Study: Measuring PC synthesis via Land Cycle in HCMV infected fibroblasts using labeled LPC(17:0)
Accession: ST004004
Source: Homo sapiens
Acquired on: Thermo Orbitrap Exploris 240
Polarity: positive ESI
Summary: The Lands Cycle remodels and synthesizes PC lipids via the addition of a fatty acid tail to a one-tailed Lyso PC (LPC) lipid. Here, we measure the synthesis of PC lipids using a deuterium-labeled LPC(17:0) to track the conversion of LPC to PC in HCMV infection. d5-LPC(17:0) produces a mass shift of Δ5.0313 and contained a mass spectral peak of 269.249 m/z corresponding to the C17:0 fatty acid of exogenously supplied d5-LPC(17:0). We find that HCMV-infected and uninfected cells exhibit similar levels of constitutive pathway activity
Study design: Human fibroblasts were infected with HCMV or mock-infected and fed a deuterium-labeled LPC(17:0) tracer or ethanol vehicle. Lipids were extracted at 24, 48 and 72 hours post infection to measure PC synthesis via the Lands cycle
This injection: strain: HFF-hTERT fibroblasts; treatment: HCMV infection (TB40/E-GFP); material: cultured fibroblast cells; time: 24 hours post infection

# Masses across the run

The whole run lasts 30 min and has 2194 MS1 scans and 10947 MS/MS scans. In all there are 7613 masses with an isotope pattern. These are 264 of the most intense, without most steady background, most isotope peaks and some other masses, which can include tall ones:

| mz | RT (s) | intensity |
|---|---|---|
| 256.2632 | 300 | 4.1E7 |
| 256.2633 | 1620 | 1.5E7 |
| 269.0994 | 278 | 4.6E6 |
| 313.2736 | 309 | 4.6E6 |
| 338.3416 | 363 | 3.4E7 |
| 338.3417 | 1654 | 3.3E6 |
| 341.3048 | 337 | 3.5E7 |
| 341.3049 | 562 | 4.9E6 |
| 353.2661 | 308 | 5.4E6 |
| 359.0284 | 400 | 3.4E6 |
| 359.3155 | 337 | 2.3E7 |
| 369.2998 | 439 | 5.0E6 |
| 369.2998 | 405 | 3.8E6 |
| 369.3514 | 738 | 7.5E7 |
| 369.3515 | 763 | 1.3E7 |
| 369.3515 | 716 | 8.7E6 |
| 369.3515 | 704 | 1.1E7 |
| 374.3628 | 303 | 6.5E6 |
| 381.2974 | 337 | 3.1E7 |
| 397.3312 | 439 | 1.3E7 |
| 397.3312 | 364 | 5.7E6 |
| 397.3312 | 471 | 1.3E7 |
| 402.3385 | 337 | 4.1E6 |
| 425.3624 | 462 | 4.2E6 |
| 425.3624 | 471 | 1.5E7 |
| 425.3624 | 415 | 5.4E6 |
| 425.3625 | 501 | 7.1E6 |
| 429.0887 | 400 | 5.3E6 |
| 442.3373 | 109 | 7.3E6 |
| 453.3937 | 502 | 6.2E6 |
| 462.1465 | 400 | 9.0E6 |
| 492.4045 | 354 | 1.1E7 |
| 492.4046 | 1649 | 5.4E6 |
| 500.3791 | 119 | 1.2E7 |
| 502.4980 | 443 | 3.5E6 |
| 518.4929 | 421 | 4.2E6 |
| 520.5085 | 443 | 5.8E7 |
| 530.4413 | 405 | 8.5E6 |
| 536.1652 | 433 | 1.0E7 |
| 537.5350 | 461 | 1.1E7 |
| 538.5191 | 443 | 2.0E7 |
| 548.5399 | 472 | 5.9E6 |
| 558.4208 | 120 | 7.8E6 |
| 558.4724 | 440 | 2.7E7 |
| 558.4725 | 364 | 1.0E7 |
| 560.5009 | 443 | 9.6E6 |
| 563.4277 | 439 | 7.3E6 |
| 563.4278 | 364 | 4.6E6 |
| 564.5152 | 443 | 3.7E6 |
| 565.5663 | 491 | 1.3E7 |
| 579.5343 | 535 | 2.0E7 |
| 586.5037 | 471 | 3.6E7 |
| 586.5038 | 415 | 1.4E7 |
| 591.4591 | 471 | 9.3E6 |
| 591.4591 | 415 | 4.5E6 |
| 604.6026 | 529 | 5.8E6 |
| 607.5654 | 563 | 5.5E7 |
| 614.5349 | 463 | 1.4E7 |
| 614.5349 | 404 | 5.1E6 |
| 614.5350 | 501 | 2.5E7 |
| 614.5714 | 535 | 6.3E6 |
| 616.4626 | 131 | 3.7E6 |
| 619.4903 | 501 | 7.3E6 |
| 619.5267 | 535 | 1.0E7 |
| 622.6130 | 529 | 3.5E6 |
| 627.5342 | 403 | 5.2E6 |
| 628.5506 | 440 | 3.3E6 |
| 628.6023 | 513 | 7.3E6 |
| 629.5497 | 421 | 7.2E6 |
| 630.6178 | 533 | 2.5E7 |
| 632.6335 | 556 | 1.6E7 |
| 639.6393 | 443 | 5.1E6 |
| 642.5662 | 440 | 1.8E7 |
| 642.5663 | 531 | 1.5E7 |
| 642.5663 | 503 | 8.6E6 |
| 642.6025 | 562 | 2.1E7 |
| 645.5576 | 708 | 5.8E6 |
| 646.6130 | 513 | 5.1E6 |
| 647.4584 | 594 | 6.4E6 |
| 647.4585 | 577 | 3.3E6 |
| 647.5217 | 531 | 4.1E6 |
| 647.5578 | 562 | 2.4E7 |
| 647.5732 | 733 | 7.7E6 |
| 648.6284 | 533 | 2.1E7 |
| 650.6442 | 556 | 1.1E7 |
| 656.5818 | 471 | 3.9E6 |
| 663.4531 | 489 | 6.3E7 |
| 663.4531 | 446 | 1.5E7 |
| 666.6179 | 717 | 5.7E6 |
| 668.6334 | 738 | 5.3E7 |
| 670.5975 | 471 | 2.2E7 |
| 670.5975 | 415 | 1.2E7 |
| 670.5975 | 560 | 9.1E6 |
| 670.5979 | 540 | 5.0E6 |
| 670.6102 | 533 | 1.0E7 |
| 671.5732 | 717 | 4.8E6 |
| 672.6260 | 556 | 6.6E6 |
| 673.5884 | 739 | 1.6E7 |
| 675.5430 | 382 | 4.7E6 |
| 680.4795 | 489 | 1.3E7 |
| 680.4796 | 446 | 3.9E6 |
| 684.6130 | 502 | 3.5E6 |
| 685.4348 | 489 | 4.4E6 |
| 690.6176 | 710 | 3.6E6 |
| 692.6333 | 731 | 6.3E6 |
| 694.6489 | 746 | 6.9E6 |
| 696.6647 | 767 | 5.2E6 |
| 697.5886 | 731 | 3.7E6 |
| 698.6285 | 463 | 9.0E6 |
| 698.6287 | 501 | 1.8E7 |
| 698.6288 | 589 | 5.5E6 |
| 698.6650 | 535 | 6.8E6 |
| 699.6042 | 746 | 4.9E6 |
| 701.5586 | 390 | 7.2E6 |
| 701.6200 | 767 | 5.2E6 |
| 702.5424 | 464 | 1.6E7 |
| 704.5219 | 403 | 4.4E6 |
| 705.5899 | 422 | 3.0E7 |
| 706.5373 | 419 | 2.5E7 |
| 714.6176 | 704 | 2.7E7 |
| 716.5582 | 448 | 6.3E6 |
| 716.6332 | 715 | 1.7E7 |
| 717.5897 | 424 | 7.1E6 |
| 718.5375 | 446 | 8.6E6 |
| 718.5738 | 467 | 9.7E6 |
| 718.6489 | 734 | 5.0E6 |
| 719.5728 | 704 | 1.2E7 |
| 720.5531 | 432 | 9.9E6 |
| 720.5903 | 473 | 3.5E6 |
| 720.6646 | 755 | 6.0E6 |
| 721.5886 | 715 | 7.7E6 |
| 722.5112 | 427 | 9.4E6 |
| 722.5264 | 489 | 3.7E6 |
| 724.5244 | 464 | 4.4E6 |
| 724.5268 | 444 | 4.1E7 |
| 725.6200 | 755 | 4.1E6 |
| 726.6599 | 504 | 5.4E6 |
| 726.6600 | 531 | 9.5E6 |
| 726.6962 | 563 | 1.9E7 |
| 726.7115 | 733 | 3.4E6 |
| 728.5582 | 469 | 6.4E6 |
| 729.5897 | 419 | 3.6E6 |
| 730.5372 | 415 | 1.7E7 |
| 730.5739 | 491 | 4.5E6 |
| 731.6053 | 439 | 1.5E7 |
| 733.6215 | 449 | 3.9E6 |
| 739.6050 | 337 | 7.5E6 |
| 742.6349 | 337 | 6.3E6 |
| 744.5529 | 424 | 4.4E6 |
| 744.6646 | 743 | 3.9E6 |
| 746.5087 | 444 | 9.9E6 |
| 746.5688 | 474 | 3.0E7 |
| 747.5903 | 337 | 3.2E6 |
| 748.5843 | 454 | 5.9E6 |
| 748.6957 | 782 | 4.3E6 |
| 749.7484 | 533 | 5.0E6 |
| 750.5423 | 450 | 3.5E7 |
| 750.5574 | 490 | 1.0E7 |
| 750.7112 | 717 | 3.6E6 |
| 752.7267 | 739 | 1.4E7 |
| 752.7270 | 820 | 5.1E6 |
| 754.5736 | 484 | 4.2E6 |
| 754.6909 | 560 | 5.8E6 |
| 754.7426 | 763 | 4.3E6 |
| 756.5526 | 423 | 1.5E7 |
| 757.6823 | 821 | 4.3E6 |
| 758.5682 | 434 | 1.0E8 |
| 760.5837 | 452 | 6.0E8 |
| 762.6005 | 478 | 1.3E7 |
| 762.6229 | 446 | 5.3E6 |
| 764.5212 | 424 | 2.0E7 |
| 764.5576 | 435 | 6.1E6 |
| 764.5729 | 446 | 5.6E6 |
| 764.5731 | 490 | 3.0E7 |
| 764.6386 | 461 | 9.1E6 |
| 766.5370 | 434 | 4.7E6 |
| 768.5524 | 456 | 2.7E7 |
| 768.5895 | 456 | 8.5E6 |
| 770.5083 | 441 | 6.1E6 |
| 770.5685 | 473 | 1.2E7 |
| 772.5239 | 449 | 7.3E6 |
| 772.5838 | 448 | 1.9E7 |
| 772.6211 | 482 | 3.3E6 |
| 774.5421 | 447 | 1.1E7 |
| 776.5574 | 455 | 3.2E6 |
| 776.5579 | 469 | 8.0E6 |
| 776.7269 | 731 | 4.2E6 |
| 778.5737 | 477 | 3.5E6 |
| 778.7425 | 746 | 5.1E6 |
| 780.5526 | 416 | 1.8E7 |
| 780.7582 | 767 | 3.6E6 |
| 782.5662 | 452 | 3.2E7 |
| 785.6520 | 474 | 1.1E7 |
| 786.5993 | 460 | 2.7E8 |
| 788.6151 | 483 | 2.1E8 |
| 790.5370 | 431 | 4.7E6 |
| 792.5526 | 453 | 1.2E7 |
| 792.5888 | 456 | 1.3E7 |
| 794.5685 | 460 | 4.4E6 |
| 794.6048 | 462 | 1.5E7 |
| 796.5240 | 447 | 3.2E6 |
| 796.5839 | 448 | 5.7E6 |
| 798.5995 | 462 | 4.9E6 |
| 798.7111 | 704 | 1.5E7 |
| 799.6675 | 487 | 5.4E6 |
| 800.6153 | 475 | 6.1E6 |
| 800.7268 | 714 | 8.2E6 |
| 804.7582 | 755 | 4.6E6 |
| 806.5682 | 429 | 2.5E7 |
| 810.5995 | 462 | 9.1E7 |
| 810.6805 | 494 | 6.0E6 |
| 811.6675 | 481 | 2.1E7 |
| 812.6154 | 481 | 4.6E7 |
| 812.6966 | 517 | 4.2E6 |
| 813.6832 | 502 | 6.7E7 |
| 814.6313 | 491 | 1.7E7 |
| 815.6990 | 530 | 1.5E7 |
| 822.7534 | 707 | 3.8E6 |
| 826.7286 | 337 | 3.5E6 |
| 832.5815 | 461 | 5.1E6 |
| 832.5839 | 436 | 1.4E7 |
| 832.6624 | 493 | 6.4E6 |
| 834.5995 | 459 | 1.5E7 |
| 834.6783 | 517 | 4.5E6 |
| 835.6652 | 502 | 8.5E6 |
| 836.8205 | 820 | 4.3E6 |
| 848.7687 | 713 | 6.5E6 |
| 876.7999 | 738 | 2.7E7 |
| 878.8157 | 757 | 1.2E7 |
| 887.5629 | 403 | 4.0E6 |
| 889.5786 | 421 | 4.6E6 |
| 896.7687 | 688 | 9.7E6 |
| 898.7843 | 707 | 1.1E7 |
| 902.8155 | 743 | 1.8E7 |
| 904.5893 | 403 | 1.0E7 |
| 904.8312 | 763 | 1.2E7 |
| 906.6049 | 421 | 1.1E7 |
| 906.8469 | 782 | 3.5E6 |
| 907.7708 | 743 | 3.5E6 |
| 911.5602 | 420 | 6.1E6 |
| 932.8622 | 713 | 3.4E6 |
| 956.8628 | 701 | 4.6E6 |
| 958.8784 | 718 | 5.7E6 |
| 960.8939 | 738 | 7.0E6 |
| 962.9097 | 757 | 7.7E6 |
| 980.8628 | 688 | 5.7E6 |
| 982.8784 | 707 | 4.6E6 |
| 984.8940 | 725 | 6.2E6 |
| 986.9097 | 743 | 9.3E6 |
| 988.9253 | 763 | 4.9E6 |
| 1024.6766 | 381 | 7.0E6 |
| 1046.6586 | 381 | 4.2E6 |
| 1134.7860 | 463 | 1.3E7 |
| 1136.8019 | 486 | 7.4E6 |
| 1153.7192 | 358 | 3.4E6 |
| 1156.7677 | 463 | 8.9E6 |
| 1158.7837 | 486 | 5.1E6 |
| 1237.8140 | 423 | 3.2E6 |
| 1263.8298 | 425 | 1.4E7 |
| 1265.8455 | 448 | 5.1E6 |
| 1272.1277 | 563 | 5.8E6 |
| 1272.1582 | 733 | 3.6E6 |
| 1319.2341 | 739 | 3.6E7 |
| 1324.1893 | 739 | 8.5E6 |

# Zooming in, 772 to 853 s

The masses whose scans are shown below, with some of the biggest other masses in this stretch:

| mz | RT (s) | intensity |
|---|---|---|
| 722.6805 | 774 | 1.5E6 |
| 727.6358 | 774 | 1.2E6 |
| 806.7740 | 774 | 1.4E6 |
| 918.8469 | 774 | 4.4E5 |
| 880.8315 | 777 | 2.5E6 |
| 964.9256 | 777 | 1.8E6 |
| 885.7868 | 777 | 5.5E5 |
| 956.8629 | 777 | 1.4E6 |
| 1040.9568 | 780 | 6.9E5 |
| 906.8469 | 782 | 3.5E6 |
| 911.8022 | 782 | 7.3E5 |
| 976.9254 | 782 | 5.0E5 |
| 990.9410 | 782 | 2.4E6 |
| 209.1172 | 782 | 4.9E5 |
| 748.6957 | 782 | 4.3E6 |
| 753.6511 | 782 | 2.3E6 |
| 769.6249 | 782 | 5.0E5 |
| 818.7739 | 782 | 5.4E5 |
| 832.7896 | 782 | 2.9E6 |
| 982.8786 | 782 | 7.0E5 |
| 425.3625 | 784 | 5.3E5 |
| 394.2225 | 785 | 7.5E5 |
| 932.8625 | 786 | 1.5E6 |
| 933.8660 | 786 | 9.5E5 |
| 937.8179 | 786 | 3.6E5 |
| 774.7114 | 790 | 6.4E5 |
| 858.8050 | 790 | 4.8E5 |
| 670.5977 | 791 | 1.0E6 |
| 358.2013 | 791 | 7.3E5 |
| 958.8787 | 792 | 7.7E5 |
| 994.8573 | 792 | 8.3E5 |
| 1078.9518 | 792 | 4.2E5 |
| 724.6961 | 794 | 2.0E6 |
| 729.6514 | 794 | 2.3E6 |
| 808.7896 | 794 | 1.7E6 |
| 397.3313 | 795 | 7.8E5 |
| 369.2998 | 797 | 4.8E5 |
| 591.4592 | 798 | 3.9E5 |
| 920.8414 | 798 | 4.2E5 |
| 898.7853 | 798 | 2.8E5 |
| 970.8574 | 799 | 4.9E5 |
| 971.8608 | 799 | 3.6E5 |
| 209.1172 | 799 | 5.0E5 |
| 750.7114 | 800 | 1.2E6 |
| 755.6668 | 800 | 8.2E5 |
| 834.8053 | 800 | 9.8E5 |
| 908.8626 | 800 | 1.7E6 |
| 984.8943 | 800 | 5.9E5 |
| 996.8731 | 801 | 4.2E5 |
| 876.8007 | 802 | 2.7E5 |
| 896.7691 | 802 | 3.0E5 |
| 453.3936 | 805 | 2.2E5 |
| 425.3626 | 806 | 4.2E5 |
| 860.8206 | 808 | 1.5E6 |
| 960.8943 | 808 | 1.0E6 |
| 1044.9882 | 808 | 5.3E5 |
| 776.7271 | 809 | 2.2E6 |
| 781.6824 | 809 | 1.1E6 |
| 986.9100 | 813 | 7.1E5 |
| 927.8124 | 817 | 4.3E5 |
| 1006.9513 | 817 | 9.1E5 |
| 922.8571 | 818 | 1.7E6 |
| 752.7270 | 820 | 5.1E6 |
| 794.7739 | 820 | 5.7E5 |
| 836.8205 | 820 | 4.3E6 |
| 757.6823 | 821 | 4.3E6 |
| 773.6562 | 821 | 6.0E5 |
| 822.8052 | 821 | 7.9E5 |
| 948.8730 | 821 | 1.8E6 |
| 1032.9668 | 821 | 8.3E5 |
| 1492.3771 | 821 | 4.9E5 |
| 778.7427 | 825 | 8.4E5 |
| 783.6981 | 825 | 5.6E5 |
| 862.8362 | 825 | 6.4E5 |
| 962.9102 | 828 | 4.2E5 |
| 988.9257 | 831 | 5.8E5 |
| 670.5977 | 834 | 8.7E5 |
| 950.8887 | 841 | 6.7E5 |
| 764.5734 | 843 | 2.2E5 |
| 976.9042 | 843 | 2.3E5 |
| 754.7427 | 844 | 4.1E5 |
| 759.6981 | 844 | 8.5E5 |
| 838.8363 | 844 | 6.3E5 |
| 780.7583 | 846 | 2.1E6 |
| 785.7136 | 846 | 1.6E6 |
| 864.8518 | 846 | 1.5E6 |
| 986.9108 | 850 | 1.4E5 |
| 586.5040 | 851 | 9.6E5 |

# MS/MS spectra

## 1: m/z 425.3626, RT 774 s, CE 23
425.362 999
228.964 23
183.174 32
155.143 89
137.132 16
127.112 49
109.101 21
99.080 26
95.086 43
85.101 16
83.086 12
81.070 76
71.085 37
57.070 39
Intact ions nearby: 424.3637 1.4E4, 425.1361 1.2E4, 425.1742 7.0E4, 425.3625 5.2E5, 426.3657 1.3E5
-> Composition C26H49O4+; not identified further. May be an in-source fragment. Estimated probability 1.00.
Peak assignments:
57.070 C4H9+
71.085 C5H11+
81.070 C6H9+
83.086 C6H11+
85.101 C6H13+
95.086 C7H11+
99.080 C6H11O+
109.101 C8H13+
127.112 C8H15O+
137.132 C10H17+
155.143 C10H19O+
183.174 C12H23O+
425.362 C26H49O4+ precursor

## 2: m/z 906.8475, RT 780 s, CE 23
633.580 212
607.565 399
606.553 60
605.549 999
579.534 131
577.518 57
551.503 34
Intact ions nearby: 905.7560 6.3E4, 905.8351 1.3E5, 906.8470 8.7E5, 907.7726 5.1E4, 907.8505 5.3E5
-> Lipid: TG 54:1 (C57H108O6, [M+NH4]+).
Peak assignments:
577.518 C37H69O4+
579.534 C37H71O4+
605.549 C39H73O4+
607.565 C39H75O4+
633.580 C41H77O4+

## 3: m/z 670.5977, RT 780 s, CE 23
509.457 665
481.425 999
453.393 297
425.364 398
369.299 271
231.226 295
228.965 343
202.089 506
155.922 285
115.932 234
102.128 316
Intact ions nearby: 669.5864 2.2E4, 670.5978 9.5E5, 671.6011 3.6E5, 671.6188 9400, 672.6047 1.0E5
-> Composition C40H80NO6+; not identified further. Estimated probability 0.98. Class: Glycerolipids.
Peak assignments:
369.299 C22H41O4+
453.393 C28H53O4+
481.425 C30H57O4+ (loss of C10H23NO2)
509.457 C32H61O4+ (loss of C8H19NO2)

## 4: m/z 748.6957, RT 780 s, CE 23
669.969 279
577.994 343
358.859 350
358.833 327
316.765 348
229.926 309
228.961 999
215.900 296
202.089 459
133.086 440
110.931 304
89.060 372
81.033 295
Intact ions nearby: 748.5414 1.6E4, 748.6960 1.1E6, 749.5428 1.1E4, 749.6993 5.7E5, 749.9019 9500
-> Best ion formula, uncertain: C51H90NO2+. This ion alone may not settle the call. Some main peaks are unassigned, so the spectrum may be mixed.

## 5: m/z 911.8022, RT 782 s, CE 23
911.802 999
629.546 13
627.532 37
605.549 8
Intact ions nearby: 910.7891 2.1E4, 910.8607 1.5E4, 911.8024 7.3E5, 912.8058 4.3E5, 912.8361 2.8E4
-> Comes out with scan 2, and together they fit one molecule, C57H108O6, as [M+NH4]+ there and [M+Na]+ here. So this ion is probably C57H108NaO6+.
Peak assignments:
627.532 C39H72NaO4+
629.546 C39H74NaO4+
911.802 C57H108NaO6+ precursor

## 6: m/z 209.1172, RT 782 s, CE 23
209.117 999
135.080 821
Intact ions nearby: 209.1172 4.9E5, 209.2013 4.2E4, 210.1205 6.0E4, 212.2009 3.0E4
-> Ion C12H17O3+, likely [M+H]+ of C12H16O3; structure open. Estimated probability 0.77.
Peak assignments:
135.080 C9H11O+ (loss of C3H6O2)
209.117 C12H17O3+ precursor

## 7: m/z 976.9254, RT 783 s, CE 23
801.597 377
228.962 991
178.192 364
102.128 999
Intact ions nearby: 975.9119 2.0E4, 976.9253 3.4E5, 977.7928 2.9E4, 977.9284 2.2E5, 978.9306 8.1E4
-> Best ion formula, uncertain: C62H122NO6+.

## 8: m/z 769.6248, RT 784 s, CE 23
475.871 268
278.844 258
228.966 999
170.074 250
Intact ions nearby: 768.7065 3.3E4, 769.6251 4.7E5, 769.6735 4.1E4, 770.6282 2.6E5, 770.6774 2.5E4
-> Appears at about the same time as scan 4, and the two masses fit one molecule, C51H86O2, as [M+NH4]+ there and [M+K]+ here. So this ion is probably C51H86KO2+.

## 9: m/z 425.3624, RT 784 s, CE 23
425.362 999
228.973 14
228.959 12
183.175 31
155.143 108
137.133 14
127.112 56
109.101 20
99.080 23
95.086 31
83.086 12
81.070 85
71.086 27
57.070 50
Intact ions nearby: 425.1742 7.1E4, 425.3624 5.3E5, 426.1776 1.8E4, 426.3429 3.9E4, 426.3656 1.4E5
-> Composition C26H49O4+; not identified further. May be an in-source fragment. Estimated probability 1.00.
Peak assignments:
57.070 C4H9+
71.086 C5H11+
81.070 C6H9+
83.086 C6H11+
95.086 C7H11+
99.080 C6H11O+
109.101 C8H13+
127.112 C8H15O+
137.133 C10H17+
155.143 C10H19O+
183.175 C12H23O+
425.362 C26H49O4+ precursor

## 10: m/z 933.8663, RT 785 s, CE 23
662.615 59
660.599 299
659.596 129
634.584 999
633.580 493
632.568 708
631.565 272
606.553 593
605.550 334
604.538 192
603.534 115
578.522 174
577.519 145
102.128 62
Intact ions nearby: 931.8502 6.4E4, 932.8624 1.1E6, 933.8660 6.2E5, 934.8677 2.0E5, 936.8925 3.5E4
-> Composition C59H114NO6+; not identified further. What was isolated is the M+1 isotope of that ion.

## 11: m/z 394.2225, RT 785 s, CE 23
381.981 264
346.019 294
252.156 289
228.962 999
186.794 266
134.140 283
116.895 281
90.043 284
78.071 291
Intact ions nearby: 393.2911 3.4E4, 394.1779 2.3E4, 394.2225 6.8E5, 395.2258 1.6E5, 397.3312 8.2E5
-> Best ion formula, uncertain: C21H32NO6+. This scan alone may not settle the call. Some main peaks are unassigned, so the spectrum may be mixed.

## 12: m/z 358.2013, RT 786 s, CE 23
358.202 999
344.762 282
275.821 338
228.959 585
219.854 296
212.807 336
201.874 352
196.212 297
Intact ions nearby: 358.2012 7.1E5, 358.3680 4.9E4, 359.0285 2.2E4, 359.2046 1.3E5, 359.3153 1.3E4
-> Best ion formula, uncertain: C21H28NO4+. This scan alone may not settle the call.

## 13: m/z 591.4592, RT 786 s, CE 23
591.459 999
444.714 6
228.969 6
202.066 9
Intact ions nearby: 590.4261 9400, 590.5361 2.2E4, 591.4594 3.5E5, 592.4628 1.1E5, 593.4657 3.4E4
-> Composition C34H64NaO6+; not identified further. This ion alone may not settle the call.

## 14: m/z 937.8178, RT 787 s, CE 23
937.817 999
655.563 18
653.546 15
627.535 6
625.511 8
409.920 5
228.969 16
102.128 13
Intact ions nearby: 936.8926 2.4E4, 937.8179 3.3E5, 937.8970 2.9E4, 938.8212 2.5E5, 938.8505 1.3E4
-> Composition C59H110NaO6+; not identified further. This ion alone may not settle the call.

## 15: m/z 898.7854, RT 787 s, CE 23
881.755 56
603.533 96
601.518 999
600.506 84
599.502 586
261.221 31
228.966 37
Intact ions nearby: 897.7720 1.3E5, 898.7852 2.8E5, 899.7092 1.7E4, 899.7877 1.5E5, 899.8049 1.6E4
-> Ion C57H104NO6+, likely [M+NH4]+ of C57H100O6; structure open. Estimated probability 0.97. Class: Glycerolipids.
Peak assignments:
599.502 C39H67O4+
601.518 C39H69O4+
603.533 C39H71O4+

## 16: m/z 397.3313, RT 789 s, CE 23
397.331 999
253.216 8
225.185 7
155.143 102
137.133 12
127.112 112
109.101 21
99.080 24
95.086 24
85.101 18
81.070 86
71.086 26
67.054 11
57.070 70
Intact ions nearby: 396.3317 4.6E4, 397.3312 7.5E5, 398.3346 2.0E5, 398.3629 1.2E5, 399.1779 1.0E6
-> Composition C24H45O4+; not identified further. Estimated probability 0.99. Class: Fatty Acyls. May be an in-source fragment.
Peak assignments:
57.070 C4H9+
67.054 C5H7+
71.086 C5H11+
81.070 C6H9+
85.101 C6H13+
95.086 C7H11+
99.080 C6H11O+
109.101 C8H13+
127.112 C8H15O+
137.133 C10H17+
155.143 C10H19O+
225.185 C14H25O2+ (loss of C10H20O2)
253.216 C16H29O2+ (loss of C8H16O2)
397.331 C24H45O4+ precursor

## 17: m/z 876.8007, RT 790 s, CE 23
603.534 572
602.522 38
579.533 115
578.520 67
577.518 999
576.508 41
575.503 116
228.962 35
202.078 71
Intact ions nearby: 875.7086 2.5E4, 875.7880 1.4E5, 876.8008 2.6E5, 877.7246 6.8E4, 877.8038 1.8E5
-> [M+NH4]+ of TG 52:2, C55H102O6 (rule-based lipid annotation).
Peak assignments:
575.503 C37H67O4+
577.518 C37H69O4+
579.533 C37H71O4+
603.534 C39H71O4+

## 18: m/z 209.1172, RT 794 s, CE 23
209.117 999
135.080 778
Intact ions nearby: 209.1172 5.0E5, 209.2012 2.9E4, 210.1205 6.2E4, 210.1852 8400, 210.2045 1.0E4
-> Composition C12H17O3+; not identified further. Estimated probability 0.98.
Peak assignments:
135.080 C9H11O+ (loss of C3H6O2)
209.117 C12H17O3+ precursor

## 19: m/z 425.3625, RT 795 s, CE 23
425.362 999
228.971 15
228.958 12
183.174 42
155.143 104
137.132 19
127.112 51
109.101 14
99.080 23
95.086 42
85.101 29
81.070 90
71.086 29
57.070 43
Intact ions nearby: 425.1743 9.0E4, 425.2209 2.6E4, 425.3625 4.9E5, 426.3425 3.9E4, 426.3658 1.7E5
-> Composition C26H49O4+; not identified further. May be an in-source fragment. Estimated probability 1.00.
Peak assignments:
57.070 C4H9+
71.086 C5H11+
81.070 C6H9+
85.101 C6H13+
95.086 C7H11+
99.080 C6H11O+
109.101 C8H13+
127.112 C8H15O+
137.132 C10H17+
155.143 C10H19O+
183.174 C12H23O+
425.362 C26H49O4+ precursor

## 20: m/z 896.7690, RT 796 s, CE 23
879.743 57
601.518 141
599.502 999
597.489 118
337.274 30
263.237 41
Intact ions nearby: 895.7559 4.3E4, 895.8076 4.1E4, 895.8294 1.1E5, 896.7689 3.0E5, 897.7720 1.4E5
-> triacylglycerol; TG 54:6; C57H98O6; [M+NH4]+.
Peak assignments:
263.237 C18H31O+
597.489 C39H65O4+
599.502 C39H67O4+
601.518 C39H69O4+
879.743 C57H99O6+ (loss of NH3)

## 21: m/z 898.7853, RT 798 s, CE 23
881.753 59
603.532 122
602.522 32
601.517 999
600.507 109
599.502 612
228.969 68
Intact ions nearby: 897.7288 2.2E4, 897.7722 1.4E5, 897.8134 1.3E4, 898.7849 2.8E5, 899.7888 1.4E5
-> triacylglycerol; TG 54:5; C57H100O6; [M+NH4]+. Only the total of carbons and double bonds is known.
Peak assignments:
599.502 C39H67O4+
601.517 C39H69O4+

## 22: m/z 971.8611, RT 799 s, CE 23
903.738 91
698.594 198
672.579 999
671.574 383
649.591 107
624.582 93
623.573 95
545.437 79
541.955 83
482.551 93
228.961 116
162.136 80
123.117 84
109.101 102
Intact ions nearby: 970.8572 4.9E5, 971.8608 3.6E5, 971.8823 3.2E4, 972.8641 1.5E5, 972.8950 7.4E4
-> Not annotated.

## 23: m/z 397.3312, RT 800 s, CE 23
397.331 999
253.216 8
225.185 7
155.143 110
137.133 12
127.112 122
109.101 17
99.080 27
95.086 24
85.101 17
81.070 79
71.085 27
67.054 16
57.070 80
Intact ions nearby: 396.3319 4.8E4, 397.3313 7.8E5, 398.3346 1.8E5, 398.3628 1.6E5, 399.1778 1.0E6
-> Composition C24H45O4+; not identified further. Estimated probability 0.99. Class: Fatty Acyls. May be an in-source fragment.
Peak assignments:
57.070 C4H9+
67.054 C5H7+
71.085 C5H11+
81.070 C6H9+
85.101 C6H13+
95.086 C7H11+
99.080 C6H11O+
109.101 C8H13+
127.112 C8H15O+
137.133 C10H17+
155.143 C10H19O+
225.185 C14H25O2+ (loss of C10H20O2)
253.216 C16H29O2+ (loss of C8H16O2)
397.331 C24H45O4+ precursor

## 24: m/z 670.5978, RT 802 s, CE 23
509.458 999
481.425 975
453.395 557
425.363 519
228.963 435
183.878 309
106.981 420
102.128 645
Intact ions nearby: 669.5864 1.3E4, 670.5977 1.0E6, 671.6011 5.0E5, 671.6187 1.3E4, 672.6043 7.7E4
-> Composition C40H80NO6+; not identified further. Estimated probability 0.99. Class: Glycerolipids.
Peak assignments:
425.363 C26H49O4+
453.395 C28H53O4+
481.425 C30H57O4+ (loss of C10H23NO2)
509.458 C32H61O4+ (loss of C8H19NO2)

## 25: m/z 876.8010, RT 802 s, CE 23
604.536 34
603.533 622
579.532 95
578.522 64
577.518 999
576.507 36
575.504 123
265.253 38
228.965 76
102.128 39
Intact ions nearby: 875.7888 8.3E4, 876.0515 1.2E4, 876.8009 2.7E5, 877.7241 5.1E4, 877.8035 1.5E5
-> Level 3: TG 52:2 | C55H102O6 | [M+NH4]+.
Peak assignments:
575.504 C37H67O4+
577.518 C37H69O4+
603.533 C39H71O4+

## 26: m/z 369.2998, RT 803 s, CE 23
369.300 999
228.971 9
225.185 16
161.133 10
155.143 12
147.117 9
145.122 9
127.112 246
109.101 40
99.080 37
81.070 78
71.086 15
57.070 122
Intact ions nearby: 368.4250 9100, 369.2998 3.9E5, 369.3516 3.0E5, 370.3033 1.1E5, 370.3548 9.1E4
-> Composition C22H41O4+; not identified further. Estimated probability 1.00. Class: Fatty Acyls. May be an in-source fragment.
Peak assignments:
57.070 C4H9+
71.086 C5H11+
81.070 C6H9+
99.080 C6H11O+
109.101 C8H13+
127.112 C8H15O+
155.143 C10H19O+
161.133 C12H17+
225.185 C14H25O2+ (loss of C8H16O2)
369.300 C22H41O4+ precursor

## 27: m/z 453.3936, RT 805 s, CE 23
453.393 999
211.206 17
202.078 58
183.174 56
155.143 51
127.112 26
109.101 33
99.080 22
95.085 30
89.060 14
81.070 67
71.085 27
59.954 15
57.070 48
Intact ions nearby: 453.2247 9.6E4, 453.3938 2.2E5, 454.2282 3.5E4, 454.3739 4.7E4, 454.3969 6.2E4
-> Composition C28H53O4+; not identified further. May be an in-source fragment. Estimated probability 0.94.
Peak assignments:
57.070 C4H9+
71.085 C5H11+
81.070 C6H9+
95.085 C7H11+
99.080 C6H11O+
109.101 C8H13+
127.112 C8H15O+
155.143 C10H19O+
183.174 C12H23O+
211.206 C14H27O+
453.393 C28H53O4+ precursor

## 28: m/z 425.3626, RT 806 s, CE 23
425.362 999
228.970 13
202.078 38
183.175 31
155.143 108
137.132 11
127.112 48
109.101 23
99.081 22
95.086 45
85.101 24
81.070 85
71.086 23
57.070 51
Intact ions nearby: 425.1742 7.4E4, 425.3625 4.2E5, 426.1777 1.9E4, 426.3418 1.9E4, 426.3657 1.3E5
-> Composition C26H49O4+; not identified further. May be an in-source fragment. Estimated probability 1.00.
Peak assignments:
57.070 C4H9+
71.086 C5H11+
81.070 C6H9+
85.101 C6H13+
95.086 C7H11+
99.081 C6H11O+
109.101 C8H13+
127.112 C8H15O+
137.132 C10H17+
155.143 C10H19O+
183.175 C12H23O+
425.362 C26H49O4+ precursor

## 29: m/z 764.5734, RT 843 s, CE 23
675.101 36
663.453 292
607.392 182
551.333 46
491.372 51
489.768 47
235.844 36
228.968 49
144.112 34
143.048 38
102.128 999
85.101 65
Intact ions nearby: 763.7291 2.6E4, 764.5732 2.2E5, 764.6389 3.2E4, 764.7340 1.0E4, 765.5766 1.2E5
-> Not annotated.

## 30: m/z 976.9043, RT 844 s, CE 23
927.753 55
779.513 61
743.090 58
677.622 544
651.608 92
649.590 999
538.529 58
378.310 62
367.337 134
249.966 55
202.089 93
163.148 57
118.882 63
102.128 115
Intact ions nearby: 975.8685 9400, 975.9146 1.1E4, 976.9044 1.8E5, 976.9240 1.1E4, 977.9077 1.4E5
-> Unknown.

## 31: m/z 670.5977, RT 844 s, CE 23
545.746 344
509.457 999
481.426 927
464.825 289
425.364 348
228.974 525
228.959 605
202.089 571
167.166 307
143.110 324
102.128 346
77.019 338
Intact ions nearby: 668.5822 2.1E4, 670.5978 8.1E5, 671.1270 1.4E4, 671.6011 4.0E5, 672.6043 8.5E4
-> Composition C40H80NO6+; not identified further. Some main peaks are unassigned, so the spectrum may be mixed.

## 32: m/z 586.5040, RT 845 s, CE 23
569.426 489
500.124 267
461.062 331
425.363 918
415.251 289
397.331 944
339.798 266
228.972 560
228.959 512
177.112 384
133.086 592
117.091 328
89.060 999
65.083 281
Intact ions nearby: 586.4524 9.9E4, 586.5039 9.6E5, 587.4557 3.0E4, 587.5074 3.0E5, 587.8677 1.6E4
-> Best ion formula, uncertain: C34H68NO6+.
Peak assignments:
117.091 C6H13O2+
397.331 C24H45O4+ (loss of C10H23NO2)
425.363 C26H49O4+ (loss of C8H19NO2)

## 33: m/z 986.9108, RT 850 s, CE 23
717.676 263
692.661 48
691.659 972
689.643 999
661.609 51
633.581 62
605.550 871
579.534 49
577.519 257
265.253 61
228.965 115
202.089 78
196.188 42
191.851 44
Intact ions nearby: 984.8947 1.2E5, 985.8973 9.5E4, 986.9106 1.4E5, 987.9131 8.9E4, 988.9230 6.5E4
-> Best ion formula, uncertain: C63H120NO6+.
Peak assignments:
265.253 C18H33O+
577.519 C37H69O4+
579.534 C37H71O4+
605.550 C39H73O4+
633.581 C41H77O4+
689.643 C45H85O4+
691.659 C45H87O4+
717.676 C47H89O4+

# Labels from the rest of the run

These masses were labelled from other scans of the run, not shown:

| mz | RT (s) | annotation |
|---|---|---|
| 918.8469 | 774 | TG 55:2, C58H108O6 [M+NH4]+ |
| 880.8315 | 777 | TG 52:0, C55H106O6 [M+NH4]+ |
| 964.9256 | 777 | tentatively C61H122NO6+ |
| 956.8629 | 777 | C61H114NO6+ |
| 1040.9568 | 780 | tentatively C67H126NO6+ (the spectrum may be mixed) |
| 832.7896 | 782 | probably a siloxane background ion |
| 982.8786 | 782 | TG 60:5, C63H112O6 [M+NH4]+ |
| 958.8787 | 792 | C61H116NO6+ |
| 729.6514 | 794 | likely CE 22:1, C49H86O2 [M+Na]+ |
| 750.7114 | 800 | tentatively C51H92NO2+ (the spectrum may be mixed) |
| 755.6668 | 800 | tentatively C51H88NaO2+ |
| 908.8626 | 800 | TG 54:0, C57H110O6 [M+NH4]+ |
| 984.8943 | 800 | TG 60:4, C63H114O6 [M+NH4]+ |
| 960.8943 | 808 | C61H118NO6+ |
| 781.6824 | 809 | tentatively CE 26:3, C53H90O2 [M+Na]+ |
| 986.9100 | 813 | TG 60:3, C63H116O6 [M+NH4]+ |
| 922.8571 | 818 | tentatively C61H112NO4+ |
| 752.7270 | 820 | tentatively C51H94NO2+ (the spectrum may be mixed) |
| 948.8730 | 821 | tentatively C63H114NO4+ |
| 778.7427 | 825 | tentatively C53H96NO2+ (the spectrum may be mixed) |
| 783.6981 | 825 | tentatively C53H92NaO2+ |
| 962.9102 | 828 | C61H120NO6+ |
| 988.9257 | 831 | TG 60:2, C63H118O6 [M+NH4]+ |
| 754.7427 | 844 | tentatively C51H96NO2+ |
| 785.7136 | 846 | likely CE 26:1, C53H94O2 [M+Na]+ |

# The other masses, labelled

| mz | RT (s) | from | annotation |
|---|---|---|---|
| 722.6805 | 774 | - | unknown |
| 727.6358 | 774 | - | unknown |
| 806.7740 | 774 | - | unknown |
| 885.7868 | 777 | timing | probably [M+Na]+ of the molecule that gives 880.8315 (TG 52:0) |
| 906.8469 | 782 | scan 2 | TG 54:1, C57H108O6 [M+NH4]+ |
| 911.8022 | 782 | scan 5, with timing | probably [M+Na]+ of the molecule that gives 906.8469 (TG 54:1) |
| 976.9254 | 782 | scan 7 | tentatively C62H122NO6+ |
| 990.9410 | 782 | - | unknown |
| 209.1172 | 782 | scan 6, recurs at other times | probably C12H16O3 [M+H]+ (perhaps background, or a peak's tail) |
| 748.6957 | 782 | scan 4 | tentatively C51H90NO2+ (the spectrum may be mixed), which with 753.6511 and 769.6249 fits [M+NH4]+ of C51H86O2 |
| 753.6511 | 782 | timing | probably [M+Na]+ of the molecule that gives 748.6957 (tentatively C51H86O2) |
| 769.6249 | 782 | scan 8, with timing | probably [M+K]+ of the molecule that gives 748.6957 (tentatively C51H86O2) |
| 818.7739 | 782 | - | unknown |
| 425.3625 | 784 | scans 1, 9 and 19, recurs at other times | C26H49O4+ (perhaps background, or a peak's tail) |
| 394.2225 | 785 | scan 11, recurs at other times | tentatively C21H32NO6+ (the spectrum may be mixed) (perhaps background, or a peak's tail) |
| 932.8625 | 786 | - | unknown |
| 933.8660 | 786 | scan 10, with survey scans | probably an isotope peak of 932.8625 |
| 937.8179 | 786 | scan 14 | probably C59H110NaO6+ |
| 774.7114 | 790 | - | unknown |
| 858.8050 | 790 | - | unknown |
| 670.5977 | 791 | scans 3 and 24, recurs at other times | C40H80NO6+ (perhaps background, or a peak's tail) |
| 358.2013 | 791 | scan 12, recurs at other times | tentatively C21H28NO4+ (perhaps background, or a peak's tail) |
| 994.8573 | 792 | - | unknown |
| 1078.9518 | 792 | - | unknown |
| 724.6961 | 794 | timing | probably [M+NH4]+ of the molecule that gives 729.6514 (likely CE 22:1) |
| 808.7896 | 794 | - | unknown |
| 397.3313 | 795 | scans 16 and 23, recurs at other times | C24H45O4+ (perhaps background, or a peak's tail) |
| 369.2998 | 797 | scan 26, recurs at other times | C22H41O4+ (perhaps background, or a peak's tail) |
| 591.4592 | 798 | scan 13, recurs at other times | probably C34H64NaO6+ (perhaps background, or a peak's tail) |
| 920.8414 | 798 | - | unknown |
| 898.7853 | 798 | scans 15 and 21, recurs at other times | TG 54:5, C57H100O6 [M+NH4]+ (perhaps background, or a peak's tail) |
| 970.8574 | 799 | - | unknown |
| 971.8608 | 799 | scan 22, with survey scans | probably an isotope peak of 970.8574 |
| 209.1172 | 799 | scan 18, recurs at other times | C12H17O3+ (perhaps background, or a peak's tail) |
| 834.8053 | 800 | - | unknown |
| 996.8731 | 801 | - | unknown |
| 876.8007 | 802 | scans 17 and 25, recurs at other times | TG 52:2, C55H102O6 [M+NH4]+ (perhaps background, or a peak's tail) |
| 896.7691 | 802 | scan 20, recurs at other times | TG 54:6, C57H98O6 [M+NH4]+ (perhaps background, or a peak's tail) |
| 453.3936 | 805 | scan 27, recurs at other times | C28H53O4+ (perhaps background, or a peak's tail) |
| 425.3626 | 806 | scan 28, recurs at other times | C26H49O4+ (perhaps background, or a peak's tail) |
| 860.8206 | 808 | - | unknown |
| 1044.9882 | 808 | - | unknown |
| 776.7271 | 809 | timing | probably [M+NH4]+ of the molecule that gives 781.6824 (tentatively CE 26:3) |
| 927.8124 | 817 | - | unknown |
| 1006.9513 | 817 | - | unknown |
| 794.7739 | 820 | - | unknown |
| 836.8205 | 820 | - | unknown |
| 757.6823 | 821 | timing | probably [M+Na]+ of the molecule that gives 752.7270 (tentatively C51H90O2) |
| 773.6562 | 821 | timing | probably [M+K]+ of the molecule that gives 752.7270 (tentatively C51H90O2) |
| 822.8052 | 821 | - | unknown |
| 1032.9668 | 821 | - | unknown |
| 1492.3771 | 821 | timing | probably [2M+Na]+ of the molecule that gives 752.7270 (tentatively C51H90O2) |
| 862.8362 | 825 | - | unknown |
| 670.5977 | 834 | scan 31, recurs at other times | probably C40H80NO6+ (the spectrum may be mixed) (perhaps background, or a peak's tail) |
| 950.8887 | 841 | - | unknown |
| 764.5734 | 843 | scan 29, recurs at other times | unknown (perhaps background, or a peak's tail) |
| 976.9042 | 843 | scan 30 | unknown |
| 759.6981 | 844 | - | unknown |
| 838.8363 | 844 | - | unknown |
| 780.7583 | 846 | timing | probably [M+NH4]+ of the molecule that gives 785.7136 (likely CE 26:1) |
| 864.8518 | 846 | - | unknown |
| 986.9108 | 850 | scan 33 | tentatively C63H120NO6+ |
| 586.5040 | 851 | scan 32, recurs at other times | tentatively C34H68NO6+ (perhaps background, or a peak's tail) |

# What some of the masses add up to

- At 777 s, 2 masses probably come from one molecule, TG 52:0 (C55H106O6): 880.8315 [M+NH4]+ and 885.7868 [M+Na]+.
- At 782 s, 2 masses probably come from one molecule, TG 54:1 (C57H108O6): 906.8469 [M+NH4]+ and 911.8022 [M+Na]+.
- At 782 s, 3 masses probably come from one molecule, C51H86O2: 748.6957 [M+NH4]+, 753.6511 [M+Na]+ and 769.6249 [M+K]+.
- At 794 s, 2 masses probably come from one molecule, likely CE 22:1 (C49H86O2): 729.6514 [M+Na]+ and 724.6961 [M+NH4]+.
- At 809 s, 2 masses probably come from one molecule, tentatively CE 26:3 (C53H90O2): 781.6824 [M+Na]+ and 776.7271 [M+NH4]+.
- At 820 s, 4 masses probably come from one molecule, C51H90O2: 752.7270 [M+NH4]+, 757.6823 [M+Na]+, 773.6562 [M+K]+ and 1492.3771 [2M+Na]+.
- At 846 s, 2 masses probably come from one molecule, likely CE 26:1 (C53H94O2): 785.7136 [M+Na]+ and 780.7583 [M+NH4]+.